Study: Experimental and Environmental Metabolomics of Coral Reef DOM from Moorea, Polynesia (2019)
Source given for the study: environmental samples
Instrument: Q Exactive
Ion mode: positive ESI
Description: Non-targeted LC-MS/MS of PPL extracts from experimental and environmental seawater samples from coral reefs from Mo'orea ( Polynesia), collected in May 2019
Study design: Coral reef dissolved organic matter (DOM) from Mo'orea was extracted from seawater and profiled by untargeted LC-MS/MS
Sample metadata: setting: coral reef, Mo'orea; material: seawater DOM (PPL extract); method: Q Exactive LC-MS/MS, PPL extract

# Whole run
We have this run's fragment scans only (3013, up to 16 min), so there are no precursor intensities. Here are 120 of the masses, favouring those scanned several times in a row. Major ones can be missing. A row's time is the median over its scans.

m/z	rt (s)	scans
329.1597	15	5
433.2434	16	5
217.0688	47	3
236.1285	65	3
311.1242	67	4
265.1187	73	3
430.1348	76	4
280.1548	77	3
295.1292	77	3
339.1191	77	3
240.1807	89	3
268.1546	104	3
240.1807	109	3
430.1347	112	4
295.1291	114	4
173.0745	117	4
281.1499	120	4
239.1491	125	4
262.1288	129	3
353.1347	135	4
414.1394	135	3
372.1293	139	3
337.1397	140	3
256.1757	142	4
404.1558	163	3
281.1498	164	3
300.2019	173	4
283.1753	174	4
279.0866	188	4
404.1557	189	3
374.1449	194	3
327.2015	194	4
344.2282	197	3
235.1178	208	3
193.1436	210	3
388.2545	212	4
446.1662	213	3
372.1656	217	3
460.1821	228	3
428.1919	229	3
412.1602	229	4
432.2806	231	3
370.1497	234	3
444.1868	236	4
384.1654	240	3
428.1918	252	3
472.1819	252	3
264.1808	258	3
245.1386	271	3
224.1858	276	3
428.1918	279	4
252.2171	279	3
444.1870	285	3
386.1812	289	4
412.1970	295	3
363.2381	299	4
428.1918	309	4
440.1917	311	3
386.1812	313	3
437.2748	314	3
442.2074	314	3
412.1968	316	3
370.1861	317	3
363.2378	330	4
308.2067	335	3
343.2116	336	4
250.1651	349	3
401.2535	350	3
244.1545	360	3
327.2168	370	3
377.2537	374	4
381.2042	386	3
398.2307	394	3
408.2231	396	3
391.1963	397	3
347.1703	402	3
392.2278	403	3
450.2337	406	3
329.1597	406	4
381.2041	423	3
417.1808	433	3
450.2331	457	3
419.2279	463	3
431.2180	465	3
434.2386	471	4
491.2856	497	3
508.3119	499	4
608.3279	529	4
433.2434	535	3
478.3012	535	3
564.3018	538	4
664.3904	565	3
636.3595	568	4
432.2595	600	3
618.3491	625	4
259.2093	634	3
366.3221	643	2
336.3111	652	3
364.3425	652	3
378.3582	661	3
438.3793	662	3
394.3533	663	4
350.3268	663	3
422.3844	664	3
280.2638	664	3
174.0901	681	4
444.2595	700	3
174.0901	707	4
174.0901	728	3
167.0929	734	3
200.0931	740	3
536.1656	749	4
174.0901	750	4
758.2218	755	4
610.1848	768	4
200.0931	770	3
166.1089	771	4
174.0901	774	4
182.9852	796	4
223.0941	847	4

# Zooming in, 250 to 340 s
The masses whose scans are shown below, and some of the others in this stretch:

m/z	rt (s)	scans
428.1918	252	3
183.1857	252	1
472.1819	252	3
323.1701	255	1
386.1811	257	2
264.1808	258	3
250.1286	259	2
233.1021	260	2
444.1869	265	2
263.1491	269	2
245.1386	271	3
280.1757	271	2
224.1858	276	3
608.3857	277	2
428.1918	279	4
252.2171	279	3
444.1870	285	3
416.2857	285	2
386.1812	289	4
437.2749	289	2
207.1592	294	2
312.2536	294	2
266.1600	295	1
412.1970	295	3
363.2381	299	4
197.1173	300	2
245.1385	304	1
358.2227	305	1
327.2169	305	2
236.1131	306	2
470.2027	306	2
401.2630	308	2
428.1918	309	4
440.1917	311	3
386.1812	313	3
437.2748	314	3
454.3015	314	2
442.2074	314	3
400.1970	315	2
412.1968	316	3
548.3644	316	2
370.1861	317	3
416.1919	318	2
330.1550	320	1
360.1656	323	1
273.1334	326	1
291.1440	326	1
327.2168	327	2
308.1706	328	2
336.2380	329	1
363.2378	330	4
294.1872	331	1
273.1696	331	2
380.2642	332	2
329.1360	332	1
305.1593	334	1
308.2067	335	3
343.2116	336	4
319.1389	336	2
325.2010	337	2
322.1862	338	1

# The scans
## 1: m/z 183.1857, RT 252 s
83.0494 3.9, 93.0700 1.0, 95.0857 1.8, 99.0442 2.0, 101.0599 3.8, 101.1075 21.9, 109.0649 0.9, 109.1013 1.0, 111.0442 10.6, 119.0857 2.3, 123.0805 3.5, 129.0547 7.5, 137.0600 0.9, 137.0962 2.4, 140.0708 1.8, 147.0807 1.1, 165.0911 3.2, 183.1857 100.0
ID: C11H23N2+; most likely C11H22N2 as [M+H]+. No structure assigned.

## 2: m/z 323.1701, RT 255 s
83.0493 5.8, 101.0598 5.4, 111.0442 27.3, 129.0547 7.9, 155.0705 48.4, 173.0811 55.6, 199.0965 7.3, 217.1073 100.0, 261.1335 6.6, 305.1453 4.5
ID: Composition C14H27O8+; not identified further. Confidence 1.00.
Fragment ions: 83.0493 C5H7O+ | 101.0598 C5H9O2+ | 111.0442 C6H7O2+ | 155.0705 C8H11O3+ | 173.0811 C8H13O4+ loss of C6H14O4 | 217.1073 C10H17O5+ loss of C4H10O3 | 261.1335 C12H21O6+ loss of C2H6O2

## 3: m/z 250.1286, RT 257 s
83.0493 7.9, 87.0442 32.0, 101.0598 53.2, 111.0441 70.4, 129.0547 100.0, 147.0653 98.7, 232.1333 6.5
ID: C10H20NO6+; most likely C10H16O6 as [M+NH4]+. No structure assigned. Confidence 0.97.
Fragment ions: 83.0493 C5H7O+ loss of C5H13NO5 | 87.0442 C4H7O2+ loss of C6H13NO4 | 101.0598 C5H9O2+ loss of C5H11NO4 | 111.0441 C6H7O2+

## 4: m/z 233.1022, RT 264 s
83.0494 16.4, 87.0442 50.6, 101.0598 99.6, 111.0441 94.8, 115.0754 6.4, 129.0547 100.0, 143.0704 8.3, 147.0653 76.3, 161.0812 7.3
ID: Appears at about the same time as scan 3, and the two masses fit one molecule, C10H16O6, as [M+NH4]+ there and [M+H]+ here. The ion is then C10H17O6+.
Ranked candidates for C10H16O6 [M+H]+: 6-(3-carboxypropoxy)-6-oxohexanoic acid, O=C(O)CCCCC(=O)OCCCC(=O)O: 0.21 | 3-ethyl-2,2-dihydroxy-1,4-dioxecane-5,10-dione, CCC1OC(=O)CCCCC(=O)OC1(O)O: 0.04 | 2,2-dihydroxy-1,6-dioxacyclododecane-7,12-dione, O=C1CCCCC(=O)OC(O)(O)CCCO1: 0.03 | other: 0.72
Fragment ions: 83.0494 C5H7O+ loss of C5H10O5 | 87.0442 C4H7O2+ loss of C6H10O4 | 101.0598 C5H9O2+ loss of C5H8O4 | 111.0441 C6H7O2+ loss of C4H10O4 | 115.0754 C6H11O2+ loss of C4H6O4 | 143.0704 C7H11O3+ loss of C3H6O3 | 161.0812 C7H13O4+ loss of C3H4O2

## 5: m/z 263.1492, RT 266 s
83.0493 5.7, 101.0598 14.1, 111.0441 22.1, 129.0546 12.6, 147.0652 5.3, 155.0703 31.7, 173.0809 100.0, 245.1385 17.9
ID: C12H23O6+; most likely C12H22O6 as [M+H]+. No structure assigned. Confidence 0.99. Class: Fatty Acyls.
Fragment ions: 83.0493 C5H7O+ loss of C7H16O5 | 101.0598 C5H9O2+ loss of C7H14O4 | 111.0441 C6H7O2+ | 173.0809 C8H13O4+ loss of C4H10O2 | 245.1385 C12H21O5+ loss of H2O

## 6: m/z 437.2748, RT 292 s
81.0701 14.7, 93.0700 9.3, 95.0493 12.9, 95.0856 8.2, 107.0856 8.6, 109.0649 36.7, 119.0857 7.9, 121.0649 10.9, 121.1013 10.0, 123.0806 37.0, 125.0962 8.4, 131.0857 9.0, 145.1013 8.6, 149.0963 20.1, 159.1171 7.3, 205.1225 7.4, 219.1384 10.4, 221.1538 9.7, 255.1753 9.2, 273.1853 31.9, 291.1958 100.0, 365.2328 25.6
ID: C21H41O9+; most likely C21H40O9 as [M+H]+. No structure assigned. Confidence 0.98.
Fragment ions: 81.0701 C6H9+ | 93.0700 C7H9+ | 95.0493 C6H7O+ | 95.0856 C7H11+ | 107.0856 C8H11+ | 109.0649 C7H9O+ | 119.0857 C9H11+ | 121.0649 C8H9O+ | 121.1013 C9H13+ | 123.0806 C8H11O+ | 125.0962 C8H13O+ | 131.0857 C10H11+ | 145.1013 C11H13+ | 149.0963 C10H13O+ | 159.1171 C12H15+ | 205.1225 C13H17O2+ | 219.1384 C14H19O2+ | 221.1538 C14H21O2+ | 273.1853 C18H25O2+ | 291.1958 C18H27O3+ | 365.2328 C21H33O5+

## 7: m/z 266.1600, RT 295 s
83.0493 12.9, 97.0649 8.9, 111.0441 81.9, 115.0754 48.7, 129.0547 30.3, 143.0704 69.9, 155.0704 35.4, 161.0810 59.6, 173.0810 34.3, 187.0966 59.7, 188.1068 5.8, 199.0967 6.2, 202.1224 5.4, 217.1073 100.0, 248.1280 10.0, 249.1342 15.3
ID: C11H24NO6+; most likely C11H20O6 as [M+NH4]+. No structure assigned. Confidence 1.00.
Ranked candidates for C11H20O6 [M+NH4]+: 6-O-[2-(2-hydroxyethoxy)ethyl] 1-O-methyl hexanedioate, COC(=O)CCCCC(=O)OCCOCCO (in silico): 0.15 | O=C(O)CCCCCC(=O)OCCOCCO (in silico): 0.03 | other: 0.82
Fragment ions: 83.0493 C5H7O+ | 97.0649 C6H9O+ | 111.0441 C6H7O2+ | 115.0754 C6H11O2+ loss of C5H13NO4 | 143.0704 C7H11O3+ | 155.0704 C8H11O3+ | 161.0810 C7H13O4+ loss of C4H11NO2 | 173.0810 C8H13O4+ | 187.0966 C9H15O4+ | 199.0967 C10H15O4+ | 217.1073 C10H17O5+ | 249.1342 C11H21O6+ loss of NH3

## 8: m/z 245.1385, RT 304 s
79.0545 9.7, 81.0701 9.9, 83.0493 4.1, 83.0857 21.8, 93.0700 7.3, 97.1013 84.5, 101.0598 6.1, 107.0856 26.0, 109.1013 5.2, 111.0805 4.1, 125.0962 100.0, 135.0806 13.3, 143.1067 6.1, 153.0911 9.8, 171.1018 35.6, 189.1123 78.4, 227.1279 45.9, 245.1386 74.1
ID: Level 3: related to the [M+H]+ ion of Diethyl 2-methyl-3-oxosuccinate, CCOC(=O)C(=O)C(C)C(=O)OCC, with +C3H6 (+42.0470 Da). (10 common, 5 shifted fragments) Formula C12H20O5, [M+H]+. The link is tentative.
Fragment ions: 79.0545 C6H7+ loss of C6H14O5 | 81.0701 C6H9+ loss of C6H12O5 | 83.0857 C6H11+ loss of C6H10O5 | 93.0700 C7H9+ loss of C5H12O5 | 97.1013 C7H13+ loss of C5H8O5 | 107.0856 C8H11+ loss of C4H10O5 | 109.1013 C8H13+ loss of C4H8O5 | 111.0805 C7H11O+ loss of C5H10O4 | 125.0962 C8H13O+ loss of C4H8O4 | 135.0806 C9H11O+ | 153.0911 C9H13O2+ loss of C3H8O3 | 171.1018 C9H15O3+ loss of C3H6O2 | 189.1123 C9H17O4+ loss of C3H4O | 245.1386 precursor

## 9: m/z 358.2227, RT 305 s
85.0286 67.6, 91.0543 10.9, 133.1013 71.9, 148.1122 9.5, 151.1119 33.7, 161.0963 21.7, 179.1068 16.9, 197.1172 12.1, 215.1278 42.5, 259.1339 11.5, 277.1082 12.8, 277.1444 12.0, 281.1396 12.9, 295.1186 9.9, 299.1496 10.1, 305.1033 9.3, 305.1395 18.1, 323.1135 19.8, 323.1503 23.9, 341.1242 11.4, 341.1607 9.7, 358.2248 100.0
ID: Level 3: CAR 11:2;O2 | C18H31NO6 | [M+H]+.
Fragment ions: 85.0286 C4H5O2+ | 91.0543 C7H7+ | 133.1013 C10H13+ | 148.1122 C10H14N+ | 151.1119 C10H15O+ | 161.0963 C11H13O+ | 179.1068 C11H15O2+ loss of C7H17NO4 | 197.1172 C11H17O3+ loss of C7H15NO3 | 215.1278 C11H19O4+ loss of C7H13NO2 | 259.1339 C16H19O3+ | 277.1444 C16H21O4+ | 299.1496 C15H23O6+ loss of C3H9N | 358.2248 precursor

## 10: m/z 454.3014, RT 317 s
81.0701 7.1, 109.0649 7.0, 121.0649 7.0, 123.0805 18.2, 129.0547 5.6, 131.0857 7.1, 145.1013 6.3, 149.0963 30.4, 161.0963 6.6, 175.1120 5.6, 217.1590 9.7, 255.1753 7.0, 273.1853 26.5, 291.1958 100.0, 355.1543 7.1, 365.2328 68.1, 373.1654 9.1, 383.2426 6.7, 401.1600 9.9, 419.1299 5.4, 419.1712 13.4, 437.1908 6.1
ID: Composition C21H44NO9+; not identified further. Another ion of the same compound would help confirm this. Confidence 0.94.
Fragment ions: 81.0701 C6H9+ | 109.0649 C7H9O+ | 121.0649 C8H9O+ | 123.0805 C8H11O+ | 131.0857 C10H11+ | 145.1013 C11H13+ | 149.0963 C10H13O+ | 161.0963 C11H13O+ | 175.1120 C12H15O+ | 217.1590 C15H21O+ | 291.1958 C18H27O3+ | 365.2328 C21H33O5+ | 383.2426 C21H35O6+

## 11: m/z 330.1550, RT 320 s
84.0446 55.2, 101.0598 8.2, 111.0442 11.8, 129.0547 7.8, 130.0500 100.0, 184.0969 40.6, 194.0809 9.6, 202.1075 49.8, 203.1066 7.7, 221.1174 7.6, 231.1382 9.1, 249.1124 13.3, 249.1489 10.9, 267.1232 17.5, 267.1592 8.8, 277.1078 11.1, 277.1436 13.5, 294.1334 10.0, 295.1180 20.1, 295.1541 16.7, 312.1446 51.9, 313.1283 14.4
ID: Composition C15H24NO7+; not identified further. Confidence 0.97.
Fragment ions: 84.0446 C4H6NO+ | 101.0598 C5H9O2+ | 111.0442 C6H7O2+ | 130.0500 C5H8NO3+ | 184.0969 C9H14NO3+ loss of C6H10O4 | 194.0809 C10H12NO3+ loss of C5H12O4 | 202.1075 C9H16NO4+ loss of C6H8O3 | 203.1066 C13H15O2+ | 221.1174 C13H17O3+ loss of C2H7NO4 | 249.1124 C14H17O4+ | 267.1232 C14H19O5+ loss of CH5NO2 | 277.1078 C15H17O5+ loss of 2 H2O + NH3 | 294.1334 C15H20NO5+ loss of 2 H2O | 295.1180 C15H19O6+ loss of H2O + NH3 | 312.1446 C15H22NO6+ loss of H2O | 313.1283 C15H21O7+ loss of NH3

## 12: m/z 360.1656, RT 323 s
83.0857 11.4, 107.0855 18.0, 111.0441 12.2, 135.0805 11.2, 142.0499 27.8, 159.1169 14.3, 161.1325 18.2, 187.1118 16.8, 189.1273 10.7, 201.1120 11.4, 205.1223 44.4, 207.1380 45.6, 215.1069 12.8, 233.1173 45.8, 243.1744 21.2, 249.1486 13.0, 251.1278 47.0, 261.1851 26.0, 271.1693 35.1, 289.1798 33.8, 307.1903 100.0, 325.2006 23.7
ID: Composition C16H26NO8+; not identified further. This scan alone may not settle the call. Confidence 0.98.
Fragment ions: 83.0857 C6H11+ | 107.0855 C8H11+ | 111.0441 C6H7O2+ | 135.0805 C9H11O+ | 159.1169 C12H15+ | 161.1325 C12H17+ loss of C4H9NO8 | 187.1118 C13H15O+ | 189.1273 C13H17O+ loss of C3H9NO7 | 201.1120 C10H17O4+ loss of C6H9NO4 | 205.1223 C13H17O2+ loss of C3H9NO6 | 207.1380 C13H19O2+ loss of C3H7NO6 | 215.1069 C14H15O2+ | 233.1173 C14H17O3+ | 249.1486 C15H21O3+ loss of CH5NO5 | 251.1278 C14H19O4+ loss of C2H7NO4

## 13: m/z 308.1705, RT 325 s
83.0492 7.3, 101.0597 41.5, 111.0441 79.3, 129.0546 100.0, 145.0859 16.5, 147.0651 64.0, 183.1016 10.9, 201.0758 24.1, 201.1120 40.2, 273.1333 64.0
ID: C13H26NO7+; most likely C13H22O7 as [M+NH4]+. No structure assigned. Confidence 0.99.
Fragment ions: 83.0492 C5H7O+ | 101.0597 C5H9O2+ | 111.0441 C6H7O2+ | 145.0859 C7H13O3+ loss of C6H13NO4 | 183.1016 C10H15O3+ | 201.1120 C10H17O4+ loss of C3H9NO3 | 273.1333 C13H21O6+ loss of H2O + NH3

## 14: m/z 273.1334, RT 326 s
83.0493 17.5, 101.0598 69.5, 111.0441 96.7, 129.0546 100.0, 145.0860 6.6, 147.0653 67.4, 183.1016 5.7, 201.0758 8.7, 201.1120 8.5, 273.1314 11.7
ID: Appears at about the same time as scan 13, and together they fit one molecule, C13H22O7, as [M+NH4]+ there and [M+H-H2O]+ here. So this ion is probably C13H21O6+.
Fragment ions: 83.0493 C5H7O+ loss of C8H14O5 | 101.0598 C5H9O2+ loss of C8H12O4 | 111.0441 C6H7O2+ loss of C7H14O4 | 145.0860 C7H13O3+ loss of C6H8O3 | 183.1016 C10H15O3+ loss of C3H6O3 | 201.0758 C9H13O5+ loss of C4H8O | 201.1120 C10H17O4+ loss of C3H4O2 | 273.1314 precursor

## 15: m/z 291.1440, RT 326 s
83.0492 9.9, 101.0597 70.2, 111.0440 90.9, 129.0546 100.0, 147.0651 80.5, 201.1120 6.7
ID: Appears at about the same time as scan 13, and the two masses fit one molecule, C13H22O7, as [M+NH4]+ there and [M+H]+ here. The ion is then C13H23O7+.
Fragment ions: 83.0492 C5H7O+ | 101.0597 C5H9O2+ loss of C8H14O5 | 111.0440 C6H7O2+ loss of C7H16O5 | 201.1120 C10H17O4+ loss of C3H6O3

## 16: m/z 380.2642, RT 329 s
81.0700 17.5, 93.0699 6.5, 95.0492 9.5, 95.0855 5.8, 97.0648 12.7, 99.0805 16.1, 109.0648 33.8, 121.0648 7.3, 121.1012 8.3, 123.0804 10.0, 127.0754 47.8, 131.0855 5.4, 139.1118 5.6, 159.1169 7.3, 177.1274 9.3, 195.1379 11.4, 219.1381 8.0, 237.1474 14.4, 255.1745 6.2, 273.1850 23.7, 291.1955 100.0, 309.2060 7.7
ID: C18H38NO7+; most likely C18H34O7 as [M+NH4]+. No structure assigned. Confidence 0.92.
Fragment ions: 81.0700 C6H9+ | 93.0699 C7H9+ | 95.0492 C6H7O+ | 95.0855 C7H11+ | 97.0648 C6H9O+ | 99.0805 C6H11O+ | 109.0648 C7H9O+ | 121.0648 C8H9O+ | 121.1012 C9H13+ | 123.0804 C8H11O+ | 127.0754 C7H11O2+ | 131.0855 C10H11+ | 139.1118 C9H15O+ | 159.1169 C12H15+ | 177.1274 C12H17O+ | 195.1379 C12H19O2+ | 291.1955 C18H27O3+ | 309.2060 C18H29O4+

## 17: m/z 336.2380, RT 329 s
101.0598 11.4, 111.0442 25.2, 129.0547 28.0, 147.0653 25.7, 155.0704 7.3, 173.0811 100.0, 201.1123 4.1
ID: C16H34NO6+; most likely C16H30O6 as [M+NH4]+. No structure assigned. Confidence 0.90.
Fragment ions: 101.0598 C5H9O2+ | 111.0442 C6H7O2+ | 155.0704 C8H11O3+ | 173.0811 C8H13O4+

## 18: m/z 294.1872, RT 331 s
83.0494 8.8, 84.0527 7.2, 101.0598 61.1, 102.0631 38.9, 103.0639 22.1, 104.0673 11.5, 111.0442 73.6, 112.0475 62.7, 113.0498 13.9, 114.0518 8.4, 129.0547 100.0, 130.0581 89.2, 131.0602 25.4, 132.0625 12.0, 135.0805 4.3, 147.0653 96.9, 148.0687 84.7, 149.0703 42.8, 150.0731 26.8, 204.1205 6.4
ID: By mass alone: 83.0494 C5H7O+. No confident formula. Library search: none.

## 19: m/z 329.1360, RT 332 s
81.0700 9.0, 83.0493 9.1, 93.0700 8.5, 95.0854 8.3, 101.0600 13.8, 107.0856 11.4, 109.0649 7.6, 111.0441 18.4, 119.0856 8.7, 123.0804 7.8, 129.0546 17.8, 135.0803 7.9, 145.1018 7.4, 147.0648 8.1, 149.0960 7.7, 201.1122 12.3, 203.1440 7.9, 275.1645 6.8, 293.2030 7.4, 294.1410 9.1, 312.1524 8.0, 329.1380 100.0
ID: Composition C17H22NaO5+; not identified further. Another ion of the same compound would help confirm this. Confidence 0.94.
Fragment ions: 81.0700 C6H9+ | 83.0493 C5H7O+ | 93.0700 C7H9+ | 95.0854 C7H11+ | 101.0600 C5H9O2+ | 107.0856 C8H11+ | 109.0649 C7H9O+ | 111.0441 C6H7O2+ | 119.0856 C9H11+ | 123.0804 C8H11O+ | 135.0803 C9H11O+ loss of C8H11NaO4 | 145.1018 C11H13+ loss of C6H9NaO5 | 149.0960 C10H13O+ loss of C7H9NaO4 | 201.1122 C10H17O4+ loss of C7H5NaO | 203.1440 C14H19O+ loss of C3H3NaO4 | 329.1380 precursor

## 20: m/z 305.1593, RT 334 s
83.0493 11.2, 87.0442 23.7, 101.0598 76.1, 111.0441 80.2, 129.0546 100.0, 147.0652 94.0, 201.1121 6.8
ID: C14H25O7+; most likely C14H24O7 as [M+H]+. No structure assigned. Confidence 0.98.
Fragment ions: 83.0493 C5H7O+ | 87.0442 C4H7O2+ | 101.0598 C5H9O2+ | 111.0441 C6H7O2+ loss of C8H18O5 | 201.1121 C10H17O4+ loss of C4H8O3

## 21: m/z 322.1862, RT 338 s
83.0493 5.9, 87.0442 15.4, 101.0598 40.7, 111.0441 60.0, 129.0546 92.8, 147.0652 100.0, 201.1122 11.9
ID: Elutes with scan 20, and the two masses fit one molecule, C14H24O7, as [M+H]+ there and [M+NH4]+ here. So this ion is probably C14H28NO7+.
Fragment ions: 83.0493 C5H7O+ | 87.0442 C4H7O2+ | 101.0598 C5H9O2+ | 111.0441 C6H7O2+ | 201.1122 C10H17O4+ loss of C4H11NO3

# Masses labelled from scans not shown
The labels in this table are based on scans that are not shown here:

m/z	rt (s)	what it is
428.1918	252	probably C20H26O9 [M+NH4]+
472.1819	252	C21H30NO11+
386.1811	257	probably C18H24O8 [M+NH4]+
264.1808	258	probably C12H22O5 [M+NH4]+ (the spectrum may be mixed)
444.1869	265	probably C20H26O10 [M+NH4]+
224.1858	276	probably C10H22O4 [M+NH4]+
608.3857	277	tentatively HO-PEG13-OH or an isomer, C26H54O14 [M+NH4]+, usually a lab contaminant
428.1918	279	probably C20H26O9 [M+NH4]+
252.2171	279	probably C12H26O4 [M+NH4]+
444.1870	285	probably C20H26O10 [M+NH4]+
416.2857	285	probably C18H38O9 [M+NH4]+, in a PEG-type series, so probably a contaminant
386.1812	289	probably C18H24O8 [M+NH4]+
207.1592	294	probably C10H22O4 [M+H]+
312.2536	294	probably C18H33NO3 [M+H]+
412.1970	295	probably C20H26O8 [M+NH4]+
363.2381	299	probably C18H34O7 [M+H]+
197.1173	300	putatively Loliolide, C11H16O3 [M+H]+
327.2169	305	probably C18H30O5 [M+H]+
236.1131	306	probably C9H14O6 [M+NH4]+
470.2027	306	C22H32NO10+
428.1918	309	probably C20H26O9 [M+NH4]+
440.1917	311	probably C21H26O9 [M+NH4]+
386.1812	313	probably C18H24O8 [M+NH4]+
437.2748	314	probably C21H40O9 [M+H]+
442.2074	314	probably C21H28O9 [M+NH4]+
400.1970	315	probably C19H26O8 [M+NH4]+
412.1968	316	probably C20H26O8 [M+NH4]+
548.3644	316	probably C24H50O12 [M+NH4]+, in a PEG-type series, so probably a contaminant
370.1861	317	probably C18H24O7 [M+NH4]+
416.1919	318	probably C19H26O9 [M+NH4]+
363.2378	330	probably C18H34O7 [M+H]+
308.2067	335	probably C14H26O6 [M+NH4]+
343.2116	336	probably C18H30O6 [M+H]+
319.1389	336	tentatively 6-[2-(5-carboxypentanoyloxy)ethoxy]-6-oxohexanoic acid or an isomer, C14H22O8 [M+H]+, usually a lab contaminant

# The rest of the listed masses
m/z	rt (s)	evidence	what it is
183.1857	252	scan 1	probably C11H22N2 [M+H]+
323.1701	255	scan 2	C14H27O8+
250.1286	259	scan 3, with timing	probably [M+NH4]+ of the molecule that gives 233.1021 (C10H16O6)
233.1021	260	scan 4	probably C10H16O6 [M+H]+
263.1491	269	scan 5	probably C12H22O6 [M+H]+
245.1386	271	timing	probably [M+H-H2O]+ of the molecule that gives 263.1491 (C12H22O6)
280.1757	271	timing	probably [M+NH4]+ of the molecule that gives 263.1491 (C12H22O6)
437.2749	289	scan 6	probably C21H40O9 [M+H]+
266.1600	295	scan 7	probably C11H20O6 [M+NH4]+
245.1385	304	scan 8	probably C12H20O5 [M+H]+
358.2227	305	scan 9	CAR 11:2;O2, C18H31NO6 [M+H]+
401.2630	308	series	likely a PEG-type polymer or detergent, in a series with steps of C2H4O
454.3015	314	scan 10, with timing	probably [M+NH4]+ of the molecule that gives 437.2748 (C21H40O9)
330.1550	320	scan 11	C15H24NO7+
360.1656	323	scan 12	probably C16H26NO8+
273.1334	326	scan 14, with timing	probably [M+H-H2O]+ of the molecule that gives 291.1440 (C13H22O7)
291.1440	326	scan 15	probably C13H22O7 [M+H]+
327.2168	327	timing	probably [M+H-2H2O]+ of the molecule that gives 380.2642 (C18H34O7)
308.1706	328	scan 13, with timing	probably [M+NH4]+ of the molecule that gives 291.1440 (C13H22O7)
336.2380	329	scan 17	probably C16H30O6 [M+NH4]+
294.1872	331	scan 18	unlabelled
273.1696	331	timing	probably [M+H-H2O]+ of the molecule that gives 308.2067 (C14H26O6)
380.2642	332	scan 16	probably C18H34O7 [M+NH4]+
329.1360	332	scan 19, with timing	probably C17H22NaO5+, though it may just be [M+K]+ of the molecule that gives 308.2067 (C14H26O6)
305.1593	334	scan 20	probably C14H24O7 [M+H]+
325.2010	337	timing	probably [M+H-H2O]+ of the molecule that gives 343.2116 (C18H30O6)
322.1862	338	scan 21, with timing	probably [M+NH4]+ of the molecule that gives 305.1593 (C14H24O7)

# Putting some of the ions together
- At 260 s, 2 masses probably come from one molecule, C10H16O6: 233.1021 [M+H]+ and 250.1286 [M+NH4]+.
- At 269 s, 3 masses probably come from one molecule, C12H22O6: 263.1491 [M+H]+, 280.1757 [M+NH4]+ and 245.1386 [M+H-H2O]+.
- At 314 s, 2 masses probably come from one molecule, C21H40O9: 437.2748 [M+H]+ and 454.3015 [M+NH4]+.
- At 326 s, 3 masses probably come from one molecule, C13H22O7: 291.1440 [M+H]+, 308.1706 [M+NH4]+ and 273.1334 [M+H-H2O]+.
- At 332 s, 2 masses probably come from one molecule, C18H34O7: 380.2642 [M+NH4]+ and 327.2168 [M+H-2H2O]+.
- At 334 s, 2 masses probably come from one molecule, C14H24O7: 305.1593 [M+H]+ and 322.1862 [M+NH4]+.
- At 335 s, 2 masses probably come from one molecule, C14H26O6: 308.2067 [M+NH4]+ and 273.1696 [M+H-H2O]+.
- At 336 s, 2 masses probably come from one molecule, C18H30O6: 343.2116 [M+H]+ and 325.2010 [M+H-H2O]+.